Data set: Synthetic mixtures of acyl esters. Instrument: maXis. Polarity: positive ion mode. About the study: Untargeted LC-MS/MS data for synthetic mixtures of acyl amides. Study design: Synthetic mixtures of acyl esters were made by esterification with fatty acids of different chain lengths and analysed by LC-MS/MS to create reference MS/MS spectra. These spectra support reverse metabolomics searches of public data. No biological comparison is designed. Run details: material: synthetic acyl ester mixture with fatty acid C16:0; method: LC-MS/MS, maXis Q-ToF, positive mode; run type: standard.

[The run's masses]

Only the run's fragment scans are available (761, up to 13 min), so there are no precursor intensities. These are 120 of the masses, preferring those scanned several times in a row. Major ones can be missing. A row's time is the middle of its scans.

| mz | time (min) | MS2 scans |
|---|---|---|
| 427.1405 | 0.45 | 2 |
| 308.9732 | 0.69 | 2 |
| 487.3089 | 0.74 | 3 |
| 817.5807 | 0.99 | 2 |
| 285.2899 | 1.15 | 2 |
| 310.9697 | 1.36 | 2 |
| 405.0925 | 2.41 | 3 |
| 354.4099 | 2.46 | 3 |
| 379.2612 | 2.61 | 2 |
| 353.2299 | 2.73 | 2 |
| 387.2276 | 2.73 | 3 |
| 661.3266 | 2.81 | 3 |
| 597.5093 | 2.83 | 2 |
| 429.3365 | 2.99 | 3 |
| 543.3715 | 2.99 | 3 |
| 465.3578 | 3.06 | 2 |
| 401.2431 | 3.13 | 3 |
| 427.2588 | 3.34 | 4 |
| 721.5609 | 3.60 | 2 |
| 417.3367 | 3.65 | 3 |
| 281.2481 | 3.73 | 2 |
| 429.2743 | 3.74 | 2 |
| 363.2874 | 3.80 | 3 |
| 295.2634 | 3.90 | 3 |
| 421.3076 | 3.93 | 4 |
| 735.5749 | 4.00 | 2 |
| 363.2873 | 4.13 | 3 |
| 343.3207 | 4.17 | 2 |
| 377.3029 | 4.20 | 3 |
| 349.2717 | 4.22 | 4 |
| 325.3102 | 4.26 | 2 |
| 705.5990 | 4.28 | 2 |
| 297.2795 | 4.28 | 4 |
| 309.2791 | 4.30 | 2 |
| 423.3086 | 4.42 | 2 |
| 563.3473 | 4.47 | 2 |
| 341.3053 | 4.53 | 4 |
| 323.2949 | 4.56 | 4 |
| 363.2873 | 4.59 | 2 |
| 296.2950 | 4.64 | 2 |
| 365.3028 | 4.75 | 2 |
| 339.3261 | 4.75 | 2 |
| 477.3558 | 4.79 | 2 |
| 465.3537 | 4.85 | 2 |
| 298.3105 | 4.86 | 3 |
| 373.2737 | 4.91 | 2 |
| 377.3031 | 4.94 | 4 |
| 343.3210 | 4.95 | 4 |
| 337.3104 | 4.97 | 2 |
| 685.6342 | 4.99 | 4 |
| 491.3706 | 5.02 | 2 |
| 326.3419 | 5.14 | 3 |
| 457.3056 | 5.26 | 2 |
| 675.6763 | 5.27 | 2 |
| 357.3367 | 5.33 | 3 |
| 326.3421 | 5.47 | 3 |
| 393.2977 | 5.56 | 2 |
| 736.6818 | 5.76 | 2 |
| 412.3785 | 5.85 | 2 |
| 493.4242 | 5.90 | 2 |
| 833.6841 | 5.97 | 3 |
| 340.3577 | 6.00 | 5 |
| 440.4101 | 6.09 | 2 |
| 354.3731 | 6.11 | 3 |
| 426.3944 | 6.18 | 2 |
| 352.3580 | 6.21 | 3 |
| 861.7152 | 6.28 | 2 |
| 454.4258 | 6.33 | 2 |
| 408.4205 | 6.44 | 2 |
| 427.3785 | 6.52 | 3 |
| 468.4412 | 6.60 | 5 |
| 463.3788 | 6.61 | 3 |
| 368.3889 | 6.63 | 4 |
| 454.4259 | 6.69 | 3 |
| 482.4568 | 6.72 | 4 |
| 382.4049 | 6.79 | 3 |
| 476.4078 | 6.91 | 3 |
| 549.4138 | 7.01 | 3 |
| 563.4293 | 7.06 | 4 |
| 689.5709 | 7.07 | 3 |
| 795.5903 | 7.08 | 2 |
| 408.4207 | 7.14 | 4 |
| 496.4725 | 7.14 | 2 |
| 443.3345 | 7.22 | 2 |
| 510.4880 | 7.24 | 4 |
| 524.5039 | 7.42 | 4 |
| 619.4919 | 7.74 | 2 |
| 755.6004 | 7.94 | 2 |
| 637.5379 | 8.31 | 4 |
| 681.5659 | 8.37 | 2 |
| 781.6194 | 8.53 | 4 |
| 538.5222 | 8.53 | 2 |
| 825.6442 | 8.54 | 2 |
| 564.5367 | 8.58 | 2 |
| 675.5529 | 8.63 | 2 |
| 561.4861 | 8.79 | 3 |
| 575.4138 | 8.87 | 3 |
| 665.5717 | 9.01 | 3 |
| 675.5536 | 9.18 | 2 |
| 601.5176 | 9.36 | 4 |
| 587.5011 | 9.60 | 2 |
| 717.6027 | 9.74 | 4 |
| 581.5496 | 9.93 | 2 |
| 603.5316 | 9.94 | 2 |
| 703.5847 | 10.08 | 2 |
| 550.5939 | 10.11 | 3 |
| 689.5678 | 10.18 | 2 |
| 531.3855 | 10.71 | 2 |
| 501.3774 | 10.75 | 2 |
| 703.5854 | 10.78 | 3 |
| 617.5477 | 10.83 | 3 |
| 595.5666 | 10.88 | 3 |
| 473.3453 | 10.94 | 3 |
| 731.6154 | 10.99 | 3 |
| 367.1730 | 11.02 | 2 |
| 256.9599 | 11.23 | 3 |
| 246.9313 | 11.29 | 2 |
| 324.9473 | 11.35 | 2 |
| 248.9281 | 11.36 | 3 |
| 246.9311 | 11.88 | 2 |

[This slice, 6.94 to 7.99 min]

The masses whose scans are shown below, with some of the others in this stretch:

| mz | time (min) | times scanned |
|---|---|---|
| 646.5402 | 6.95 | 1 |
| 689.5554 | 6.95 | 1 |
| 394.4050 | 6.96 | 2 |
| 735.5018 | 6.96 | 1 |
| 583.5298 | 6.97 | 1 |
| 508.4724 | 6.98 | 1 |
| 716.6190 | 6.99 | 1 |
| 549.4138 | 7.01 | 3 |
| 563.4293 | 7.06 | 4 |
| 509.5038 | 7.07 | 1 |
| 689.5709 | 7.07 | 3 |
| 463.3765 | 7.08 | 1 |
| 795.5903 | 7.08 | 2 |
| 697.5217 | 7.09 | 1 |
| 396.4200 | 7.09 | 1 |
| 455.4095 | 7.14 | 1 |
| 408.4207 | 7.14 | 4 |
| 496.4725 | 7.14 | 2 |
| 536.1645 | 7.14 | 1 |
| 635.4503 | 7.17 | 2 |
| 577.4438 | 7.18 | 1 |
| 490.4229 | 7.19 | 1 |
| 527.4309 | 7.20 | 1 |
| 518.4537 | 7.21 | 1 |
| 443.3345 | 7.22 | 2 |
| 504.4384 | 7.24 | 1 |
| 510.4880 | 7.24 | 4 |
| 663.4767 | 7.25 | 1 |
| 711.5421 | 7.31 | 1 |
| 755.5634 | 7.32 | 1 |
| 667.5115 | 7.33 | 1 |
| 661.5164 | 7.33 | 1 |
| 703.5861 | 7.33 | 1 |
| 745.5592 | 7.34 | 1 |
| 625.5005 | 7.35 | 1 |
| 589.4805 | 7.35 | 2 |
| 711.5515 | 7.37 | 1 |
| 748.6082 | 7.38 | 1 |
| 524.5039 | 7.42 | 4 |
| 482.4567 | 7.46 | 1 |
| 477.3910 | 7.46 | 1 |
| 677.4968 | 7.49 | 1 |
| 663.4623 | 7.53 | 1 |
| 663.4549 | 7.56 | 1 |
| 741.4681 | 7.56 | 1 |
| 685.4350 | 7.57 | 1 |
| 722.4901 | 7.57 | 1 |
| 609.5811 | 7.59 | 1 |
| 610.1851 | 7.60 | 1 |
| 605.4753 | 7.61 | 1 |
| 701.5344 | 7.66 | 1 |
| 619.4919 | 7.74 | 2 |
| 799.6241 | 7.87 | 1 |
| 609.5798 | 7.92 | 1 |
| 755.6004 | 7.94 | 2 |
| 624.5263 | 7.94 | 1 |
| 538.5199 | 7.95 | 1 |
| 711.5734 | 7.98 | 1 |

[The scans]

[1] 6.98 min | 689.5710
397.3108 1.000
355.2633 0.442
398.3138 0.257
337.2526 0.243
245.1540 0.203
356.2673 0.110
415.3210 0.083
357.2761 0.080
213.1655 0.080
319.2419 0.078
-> Ion C43H77O6+, likely [M+H]+ of C43H76O6; structure open. Some main peaks are unassigned, so the spectrum may be mixed.

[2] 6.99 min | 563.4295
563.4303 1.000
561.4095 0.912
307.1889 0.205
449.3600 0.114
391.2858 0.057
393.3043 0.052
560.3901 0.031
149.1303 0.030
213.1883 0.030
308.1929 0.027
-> Tentative composition C32H60NaO6+. This scan alone may not settle the call.

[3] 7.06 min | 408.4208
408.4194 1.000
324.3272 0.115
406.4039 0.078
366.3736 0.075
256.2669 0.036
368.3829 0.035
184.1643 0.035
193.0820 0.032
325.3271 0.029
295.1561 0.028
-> Tentative composition C27H54NO+.

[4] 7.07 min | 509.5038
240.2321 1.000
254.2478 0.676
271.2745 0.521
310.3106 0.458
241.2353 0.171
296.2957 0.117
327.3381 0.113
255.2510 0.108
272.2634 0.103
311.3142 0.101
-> Ion C32H65N2O2+, likely [M+H]+ of C32H64N2O2; structure open. Estimated probability 0.94. Likely class: Fatty Acyls.
Peaks:
310.3106 C20H40NO+
271.2745 C16H35N2O+
254.2478 C16H32NO+
240.2321 C15H30NO+

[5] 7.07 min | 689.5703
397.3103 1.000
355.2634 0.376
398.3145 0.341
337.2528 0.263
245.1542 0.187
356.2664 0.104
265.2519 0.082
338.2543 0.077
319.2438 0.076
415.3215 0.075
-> Ion C43H77O6+, likely [M+H]+ of C43H76O6; structure open.

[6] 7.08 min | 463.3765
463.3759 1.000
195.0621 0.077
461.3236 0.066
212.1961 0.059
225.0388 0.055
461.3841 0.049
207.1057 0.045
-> Ion formula C27H52NaO4+; adduct and structure open. Another ion of the same compound would help confirm this.

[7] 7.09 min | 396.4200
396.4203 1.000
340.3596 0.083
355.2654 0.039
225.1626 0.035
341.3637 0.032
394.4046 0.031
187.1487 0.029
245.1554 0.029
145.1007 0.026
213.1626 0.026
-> Ion formula C26H54NO+; adduct and structure open. This scan alone may not settle the call.

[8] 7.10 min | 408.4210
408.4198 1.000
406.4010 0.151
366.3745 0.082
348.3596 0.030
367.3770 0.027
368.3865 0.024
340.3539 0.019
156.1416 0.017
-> Tentative composition C27H54NO+. This scan alone may not settle the call.

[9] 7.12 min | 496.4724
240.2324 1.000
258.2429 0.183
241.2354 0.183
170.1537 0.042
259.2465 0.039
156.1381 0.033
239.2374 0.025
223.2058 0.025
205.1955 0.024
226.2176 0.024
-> Ion formula C31H62NO3+; adduct and structure open. Estimated probability 0.99. Likely class: Fatty Acyls.
Peaks:
258.2429 C15H32NO2+
240.2324 C15H30NO+
170.1537 C10H20NO+

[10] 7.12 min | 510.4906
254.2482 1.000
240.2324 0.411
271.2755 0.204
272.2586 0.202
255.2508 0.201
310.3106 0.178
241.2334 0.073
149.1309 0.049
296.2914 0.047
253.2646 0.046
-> Ion C32H64NO3+, likely [M+H]+ of C32H63NO3; structure open. Estimated probability 0.73.
Peaks:
310.3106 C20H40NO+
272.2586 C16H34NO2+
254.2482 C16H32NO+
240.2324 C15H30NO+

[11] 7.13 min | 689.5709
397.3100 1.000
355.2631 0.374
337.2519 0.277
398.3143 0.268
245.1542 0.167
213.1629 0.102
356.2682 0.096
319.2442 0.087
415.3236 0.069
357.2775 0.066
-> Ion C43H77O6+, likely [M+H]+ of C43H76O6; structure open.

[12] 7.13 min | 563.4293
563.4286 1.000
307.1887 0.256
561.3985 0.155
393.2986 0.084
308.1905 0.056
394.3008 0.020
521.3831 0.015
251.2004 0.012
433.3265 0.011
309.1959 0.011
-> Ion C32H60NaO6+, likely [M+Na]+ of C32H60O6; structure open. Estimated probability 0.96.
Peaks:
563.4286 C32H60NaO6+ precursor
393.2986 C24H41O4+
307.1887 C16H28NaO4+
251.2004 C16H27O2+

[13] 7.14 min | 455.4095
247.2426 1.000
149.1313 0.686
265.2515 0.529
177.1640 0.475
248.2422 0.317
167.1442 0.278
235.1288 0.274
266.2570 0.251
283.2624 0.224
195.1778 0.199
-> [M+H]+ of C28H54O4; a weak lead is 3-hexadecanoyloxydodecanoic acid, CCCCCCCCCCCCCCCC(=O)OC(CCCCCCCCC)CC(=O)O or something close to it.

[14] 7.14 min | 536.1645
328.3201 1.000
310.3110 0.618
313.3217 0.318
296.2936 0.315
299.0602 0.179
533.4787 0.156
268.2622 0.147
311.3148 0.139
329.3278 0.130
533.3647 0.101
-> Likely siloxane background ion. This scan alone may not settle the call. Estimated probability 0.93.

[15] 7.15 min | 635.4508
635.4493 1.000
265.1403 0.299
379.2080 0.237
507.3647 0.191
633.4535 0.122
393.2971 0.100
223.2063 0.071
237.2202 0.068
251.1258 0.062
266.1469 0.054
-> Ion C35H64NaO8+, likely [M+Na]+ of C35H64O8; structure open. Estimated probability 0.71.
Peaks:
635.4493 C35H64NaO8+ precursor
507.3647 C28H52NaO6+
393.2971 C22H42NaO4+
379.2080 C19H32NaO6+
265.1403 C13H22NaO4+
251.1258 C12H20NaO4+
237.2202 C16H29O+
223.2063 C15H27O+

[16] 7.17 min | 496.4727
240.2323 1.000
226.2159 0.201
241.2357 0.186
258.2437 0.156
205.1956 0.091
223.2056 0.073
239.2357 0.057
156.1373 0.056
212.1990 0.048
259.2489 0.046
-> Ion formula C31H62NO3+; adduct and structure open. Estimated probability 0.99. Likely class: Fatty Acyls.
Peaks:
240.2323 C15H30NO+
239.2357 C16H31O+
226.2159 C14H28NO+
223.2056 C15H27O+
205.1956 C15H25+
156.1373 C9H18NO+

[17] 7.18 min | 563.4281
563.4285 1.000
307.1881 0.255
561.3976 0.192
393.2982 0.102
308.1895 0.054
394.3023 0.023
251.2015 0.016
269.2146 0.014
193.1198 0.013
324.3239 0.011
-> Ion C32H60NaO6+, likely [M+Na]+ of C32H60O6; structure open. Estimated probability 0.96.
Peaks:
563.4285 C32H60NaO6+ precursor
307.1881 C16H28NaO4+
193.1198 C10H18NaO2+

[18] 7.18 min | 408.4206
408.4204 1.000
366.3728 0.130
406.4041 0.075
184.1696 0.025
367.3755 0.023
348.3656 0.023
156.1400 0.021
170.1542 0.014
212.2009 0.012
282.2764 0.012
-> Ion C27H54NO+, likely [M+H]+ of C27H53NO; structure open. Estimated probability 0.96.
Peaks:
408.4204 C27H54NO+ precursor
366.3728 C24H48NO+
212.2009 C13H26NO+
184.1696 C11H22NO+
170.1542 C10H20NO+

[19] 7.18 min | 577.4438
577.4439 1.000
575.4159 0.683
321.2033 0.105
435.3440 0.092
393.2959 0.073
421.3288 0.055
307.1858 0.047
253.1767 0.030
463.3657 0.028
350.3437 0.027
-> Ion formula C33H62NaO6+; adduct and structure open. This scan alone may not settle the call.

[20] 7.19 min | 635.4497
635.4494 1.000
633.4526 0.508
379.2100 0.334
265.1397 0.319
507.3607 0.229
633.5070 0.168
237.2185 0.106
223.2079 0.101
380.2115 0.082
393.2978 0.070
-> Ion C35H64NaO8+, likely [M+Na]+ of C35H64O8; structure open.

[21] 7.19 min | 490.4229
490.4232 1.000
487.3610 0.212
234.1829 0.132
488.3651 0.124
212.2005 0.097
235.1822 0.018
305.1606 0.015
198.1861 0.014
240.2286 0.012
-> Ion formula C29H57NNaO3+; adduct and structure open. Another ion of the same compound would help confirm this.

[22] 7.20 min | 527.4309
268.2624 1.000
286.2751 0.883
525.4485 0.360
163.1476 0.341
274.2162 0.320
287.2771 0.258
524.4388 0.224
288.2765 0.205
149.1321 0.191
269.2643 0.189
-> Ion formula C31H59O6+; adduct and structure open. This scan alone may not settle the call. Some main peaks are unassigned, so the spectrum may be mixed.

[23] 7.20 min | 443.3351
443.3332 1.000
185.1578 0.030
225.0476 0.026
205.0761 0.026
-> Likely siloxane background ion. This scan alone may not settle the call. Estimated probability 0.93.

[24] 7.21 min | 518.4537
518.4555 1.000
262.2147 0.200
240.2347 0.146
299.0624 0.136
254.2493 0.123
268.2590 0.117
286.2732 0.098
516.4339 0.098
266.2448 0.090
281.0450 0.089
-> Tentative composition C31H61NNaO3+. Another ion of the same compound would help confirm this.

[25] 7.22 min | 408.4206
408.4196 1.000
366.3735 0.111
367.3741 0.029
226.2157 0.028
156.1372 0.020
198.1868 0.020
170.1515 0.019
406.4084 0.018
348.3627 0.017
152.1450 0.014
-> Tentative composition C27H54NO+. This scan alone may not settle the call. Estimated probability 0.69.
Peaks:
408.4196 C27H54NO+ precursor
366.3735 C24H48NO+
348.3627 C24H46N+
226.2157 C14H28NO+
156.1372 C9H18NO+

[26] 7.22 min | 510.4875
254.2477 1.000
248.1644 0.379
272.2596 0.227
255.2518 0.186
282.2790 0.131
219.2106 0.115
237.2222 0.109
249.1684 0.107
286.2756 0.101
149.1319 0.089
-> Tentative composition C32H64NO3+. This scan alone may not settle the call. Estimated probability 0.64.
Peaks:
282.2790 C18H36NO+
254.2477 C16H32NO+
219.2106 C16H27+
149.1319 C11H17+

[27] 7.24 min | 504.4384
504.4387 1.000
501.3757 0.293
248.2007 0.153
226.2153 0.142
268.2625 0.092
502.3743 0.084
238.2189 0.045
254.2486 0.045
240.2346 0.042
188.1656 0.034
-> Tentative composition C30H59NNaO3+. Another ion of the same compound would help confirm this.

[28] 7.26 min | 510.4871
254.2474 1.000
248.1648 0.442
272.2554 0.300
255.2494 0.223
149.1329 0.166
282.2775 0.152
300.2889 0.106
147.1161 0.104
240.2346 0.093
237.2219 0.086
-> Tentative composition C32H64NO3+. This scan alone may not settle the call. Estimated probability 0.59.
Peaks:
300.2889 C18H38NO2+
254.2474 C16H32NO+
237.2219 C16H29O+
149.1329 C11H17+
147.1161 C11H15+

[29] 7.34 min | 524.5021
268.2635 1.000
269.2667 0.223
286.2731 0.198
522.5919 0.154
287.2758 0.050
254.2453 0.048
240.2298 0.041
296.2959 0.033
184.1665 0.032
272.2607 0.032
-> Ion formula C33H66NO3+; adduct and structure open. This scan alone may not settle the call. Estimated probability 0.92.
Peaks:
286.2731 C17H36NO2+
268.2635 C17H34NO+

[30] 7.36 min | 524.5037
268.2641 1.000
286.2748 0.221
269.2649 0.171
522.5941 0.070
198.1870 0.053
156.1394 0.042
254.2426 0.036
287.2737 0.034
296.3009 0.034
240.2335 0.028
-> Ion C33H66NO3+, likely [M+H]+ of C33H65NO3; structure open. Estimated probability 0.89.
Peaks:
268.2641 C17H34NO+

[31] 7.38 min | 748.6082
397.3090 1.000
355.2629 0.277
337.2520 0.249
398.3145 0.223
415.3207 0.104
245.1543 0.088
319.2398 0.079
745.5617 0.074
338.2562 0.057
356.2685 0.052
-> Ion C45H82NO7+, likely [M+NH4]+ of C45H78O7; structure open. Estimated probability 0.71. Likely class: Steroids and steroid derivatives.
Peaks:
415.3207 C27H43O3+
397.3090 C27H41O2+
355.2629 C24H35O2+
337.2520 C24H33O+

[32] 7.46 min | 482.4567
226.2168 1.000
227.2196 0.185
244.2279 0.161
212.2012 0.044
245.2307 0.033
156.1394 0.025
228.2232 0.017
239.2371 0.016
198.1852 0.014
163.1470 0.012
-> Ion formula C30H60NO3+; adduct and structure open. Estimated probability 1.00. Likely class: Fatty Acyls.
Peaks:
226.2168 C14H28NO+
212.2012 C13H26NO+

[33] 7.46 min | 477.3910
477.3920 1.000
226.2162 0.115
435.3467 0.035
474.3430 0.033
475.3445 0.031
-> Tentative composition C28H54NaO4+. Another ion of the same compound would help confirm this.

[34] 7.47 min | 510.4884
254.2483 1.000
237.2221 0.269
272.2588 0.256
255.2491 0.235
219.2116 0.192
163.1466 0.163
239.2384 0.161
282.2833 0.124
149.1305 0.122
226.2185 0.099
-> Ion formula C32H64NO3+; adduct and structure open. This scan alone may not settle the call.

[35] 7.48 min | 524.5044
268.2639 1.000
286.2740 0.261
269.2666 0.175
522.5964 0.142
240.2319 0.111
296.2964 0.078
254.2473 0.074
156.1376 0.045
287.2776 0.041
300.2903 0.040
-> Ion C33H66NO3+, likely [M+H]+ of C33H65NO3; structure open. Estimated probability 0.87.
Peaks:
286.2740 C17H36NO2+
268.2639 C17H34NO+
254.2473 C16H32NO+
240.2319 C15H30NO+
156.1376 C9H18NO+

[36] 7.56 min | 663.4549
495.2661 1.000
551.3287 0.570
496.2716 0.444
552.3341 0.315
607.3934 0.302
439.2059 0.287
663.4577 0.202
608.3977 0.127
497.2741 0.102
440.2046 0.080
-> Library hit: Tris(2,4-di-tert-butylphenyl)phosphate; C42H63O4P; [M+H]+; CC(C)(C)c1ccc(OP(=O)(Oc2ccc(C(C)(C)C)cc2C(C)(C)C)Oc2ccc(C(C)(C)C)cc2C(C)(C)C)c(C(C)(C)C)c1.
Peaks:
663.4577 C42H64O4P+ precursor
552.3341 C34H49O4P+•
551.3287 C34H48O4P+
495.2661 C30H40O4P+

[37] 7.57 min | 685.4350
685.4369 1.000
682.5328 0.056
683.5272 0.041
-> Elutes with scan 36, and the two masses fit one molecule, C42H63O4P, as [M+H]+ there and [M+Na]+ here. So this ion is probably C42H63NaO4P+.

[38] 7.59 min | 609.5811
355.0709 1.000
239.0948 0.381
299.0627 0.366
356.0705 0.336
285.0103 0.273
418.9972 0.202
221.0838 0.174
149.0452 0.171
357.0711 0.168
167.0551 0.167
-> Small ions: 149.0452 C6H5N4O+.

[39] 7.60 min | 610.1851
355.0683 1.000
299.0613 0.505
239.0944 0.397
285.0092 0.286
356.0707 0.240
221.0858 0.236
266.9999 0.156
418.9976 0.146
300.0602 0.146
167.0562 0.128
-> Likely siloxane background ion. This scan alone may not settle the call. Estimated probability 0.93.

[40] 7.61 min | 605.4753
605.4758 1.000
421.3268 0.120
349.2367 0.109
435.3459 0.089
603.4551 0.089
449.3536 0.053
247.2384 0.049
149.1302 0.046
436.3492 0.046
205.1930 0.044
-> Tentative composition C35H66NaO6+. This scan alone may not settle the call.

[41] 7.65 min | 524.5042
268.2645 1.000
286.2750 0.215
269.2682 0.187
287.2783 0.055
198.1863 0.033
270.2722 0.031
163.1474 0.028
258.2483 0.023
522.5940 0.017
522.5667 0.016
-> Ion formula C33H66NO3+; adduct and structure open.

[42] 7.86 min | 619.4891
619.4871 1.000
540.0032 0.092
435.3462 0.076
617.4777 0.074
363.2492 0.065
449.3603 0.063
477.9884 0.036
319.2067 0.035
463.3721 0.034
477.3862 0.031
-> Tentative composition C36H68NaO6+. This scan alone may not settle the call.

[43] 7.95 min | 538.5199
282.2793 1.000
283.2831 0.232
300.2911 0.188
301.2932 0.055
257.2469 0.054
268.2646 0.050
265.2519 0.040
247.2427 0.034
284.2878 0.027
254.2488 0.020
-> Ion C34H68NO3+, likely [M+H]+ of C34H67NO3; structure open. Estimated probability 0.92.
Ranked candidates for C34H67NO3 [M+H]+:
2-(hexadecanoylamino)ethyl hexadecanoate, CCCCCCCCCCCCCCCC(=O)NCCOC(=O)CCCCCCCCCCCCCCC, p=0.28
N-hexadecanoyl-N-(2-hydroxyethyl)hexadecanamide, CCCCCCCCCCCCCCCC(=O)N(CCO)C(=O)CCCCCCCCCCCCCCC, p=0.18
2-(2-heptylnonanoylamino)ethyl 2-hexyldecanoate, CCCCCCCCC(CCCCCC)C(=O)OCCNC(=O)C(CCCCCCC)CCCCCCC, p=0.04
other, p=0.50
Peaks:
282.2793 C18H36NO+
265.2519 C18H33O+
257.2469 C16H33O2+

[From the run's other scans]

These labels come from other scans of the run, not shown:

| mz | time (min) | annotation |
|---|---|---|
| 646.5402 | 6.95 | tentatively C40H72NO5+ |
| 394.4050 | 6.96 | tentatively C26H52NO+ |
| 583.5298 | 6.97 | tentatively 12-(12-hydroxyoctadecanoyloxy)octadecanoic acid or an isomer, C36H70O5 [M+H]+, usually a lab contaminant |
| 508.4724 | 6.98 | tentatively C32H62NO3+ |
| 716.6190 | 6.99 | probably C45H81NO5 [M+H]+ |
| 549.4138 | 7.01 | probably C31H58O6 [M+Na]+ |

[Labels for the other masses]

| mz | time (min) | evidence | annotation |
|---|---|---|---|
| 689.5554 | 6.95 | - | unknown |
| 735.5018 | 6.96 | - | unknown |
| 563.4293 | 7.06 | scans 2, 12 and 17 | probably C32H60O6 [M+Na]+ |
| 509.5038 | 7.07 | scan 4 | probably C32H64N2O2 [M+H]+ |
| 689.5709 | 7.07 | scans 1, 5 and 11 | probably C43H76O6 [M+H]+ (the spectrum may be mixed) |
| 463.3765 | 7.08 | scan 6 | probably C27H52NaO4+ |
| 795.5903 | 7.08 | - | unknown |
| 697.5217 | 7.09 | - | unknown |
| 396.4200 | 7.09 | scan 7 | probably C26H54NO+ |
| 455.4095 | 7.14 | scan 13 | tentatively 3-hexadecanoyloxydodecanoic acid or an isomer, C28H54O4 [M+H]+ |
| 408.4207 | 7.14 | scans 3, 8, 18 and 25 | probably C27H53NO [M+H]+ |
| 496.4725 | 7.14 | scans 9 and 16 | C31H62NO3+ |
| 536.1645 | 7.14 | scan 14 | probably a siloxane background ion |
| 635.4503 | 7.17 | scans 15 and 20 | probably C35H64O8 [M+Na]+ |
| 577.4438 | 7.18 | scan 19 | probably C33H62NaO6+ |
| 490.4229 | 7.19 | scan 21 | probably C29H57NNaO3+ |
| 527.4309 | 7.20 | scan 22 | probably C31H59O6+ (the spectrum may be mixed) |
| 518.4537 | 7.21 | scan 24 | tentatively C31H61NNaO3+ |
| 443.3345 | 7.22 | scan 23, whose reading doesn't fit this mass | unknown |
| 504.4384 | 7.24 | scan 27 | tentatively C30H59NNaO3+ |
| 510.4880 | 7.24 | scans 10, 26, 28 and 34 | probably C32H63NO3 [M+H]+ |
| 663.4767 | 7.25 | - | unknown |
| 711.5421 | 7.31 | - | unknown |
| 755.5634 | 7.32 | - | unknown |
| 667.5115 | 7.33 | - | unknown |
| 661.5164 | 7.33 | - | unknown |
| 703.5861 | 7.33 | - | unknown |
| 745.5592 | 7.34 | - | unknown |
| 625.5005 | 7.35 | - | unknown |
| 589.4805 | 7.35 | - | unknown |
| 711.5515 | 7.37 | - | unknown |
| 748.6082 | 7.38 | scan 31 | probably C45H78O7 [M+NH4]+ |
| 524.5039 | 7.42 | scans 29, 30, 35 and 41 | probably C33H65NO3 [M+H]+ |
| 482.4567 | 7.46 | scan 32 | C30H60NO3+ |
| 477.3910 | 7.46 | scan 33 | tentatively C28H54NaO4+ |
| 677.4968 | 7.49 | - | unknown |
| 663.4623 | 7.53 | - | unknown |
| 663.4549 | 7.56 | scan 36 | putatively Tris(2,4-di-tert-butylphenyl)phosphate, C42H63O4P [M+H]+, usually a lab contaminant |
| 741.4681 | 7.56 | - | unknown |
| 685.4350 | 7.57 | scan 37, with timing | probably [M+Na]+ of the molecule that gives 663.4549 (putatively Tris(2,4-di-tert-butylphenyl)phosphate), usually a lab contaminant |
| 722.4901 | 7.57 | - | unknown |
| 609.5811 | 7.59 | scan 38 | unknown |
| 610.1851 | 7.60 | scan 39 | probably a siloxane background ion |
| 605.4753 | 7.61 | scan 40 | tentatively C35H66NaO6+ |
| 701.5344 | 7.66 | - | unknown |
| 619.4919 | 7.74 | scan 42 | tentatively C36H68NaO6+ |
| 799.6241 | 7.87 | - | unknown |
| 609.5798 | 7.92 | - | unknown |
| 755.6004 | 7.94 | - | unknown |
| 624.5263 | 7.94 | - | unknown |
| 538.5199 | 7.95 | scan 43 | probably C34H67NO3 [M+H]+ |
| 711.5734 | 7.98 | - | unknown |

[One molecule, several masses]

- At 7.56 min, 2 masses probably come from one molecule, putatively Tris(2,4-di-tert-butylphenyl)phosphate (C42H63O4P), usually a lab contaminant: 663.4549 [M+H]+ and 685.4350 [M+Na]+.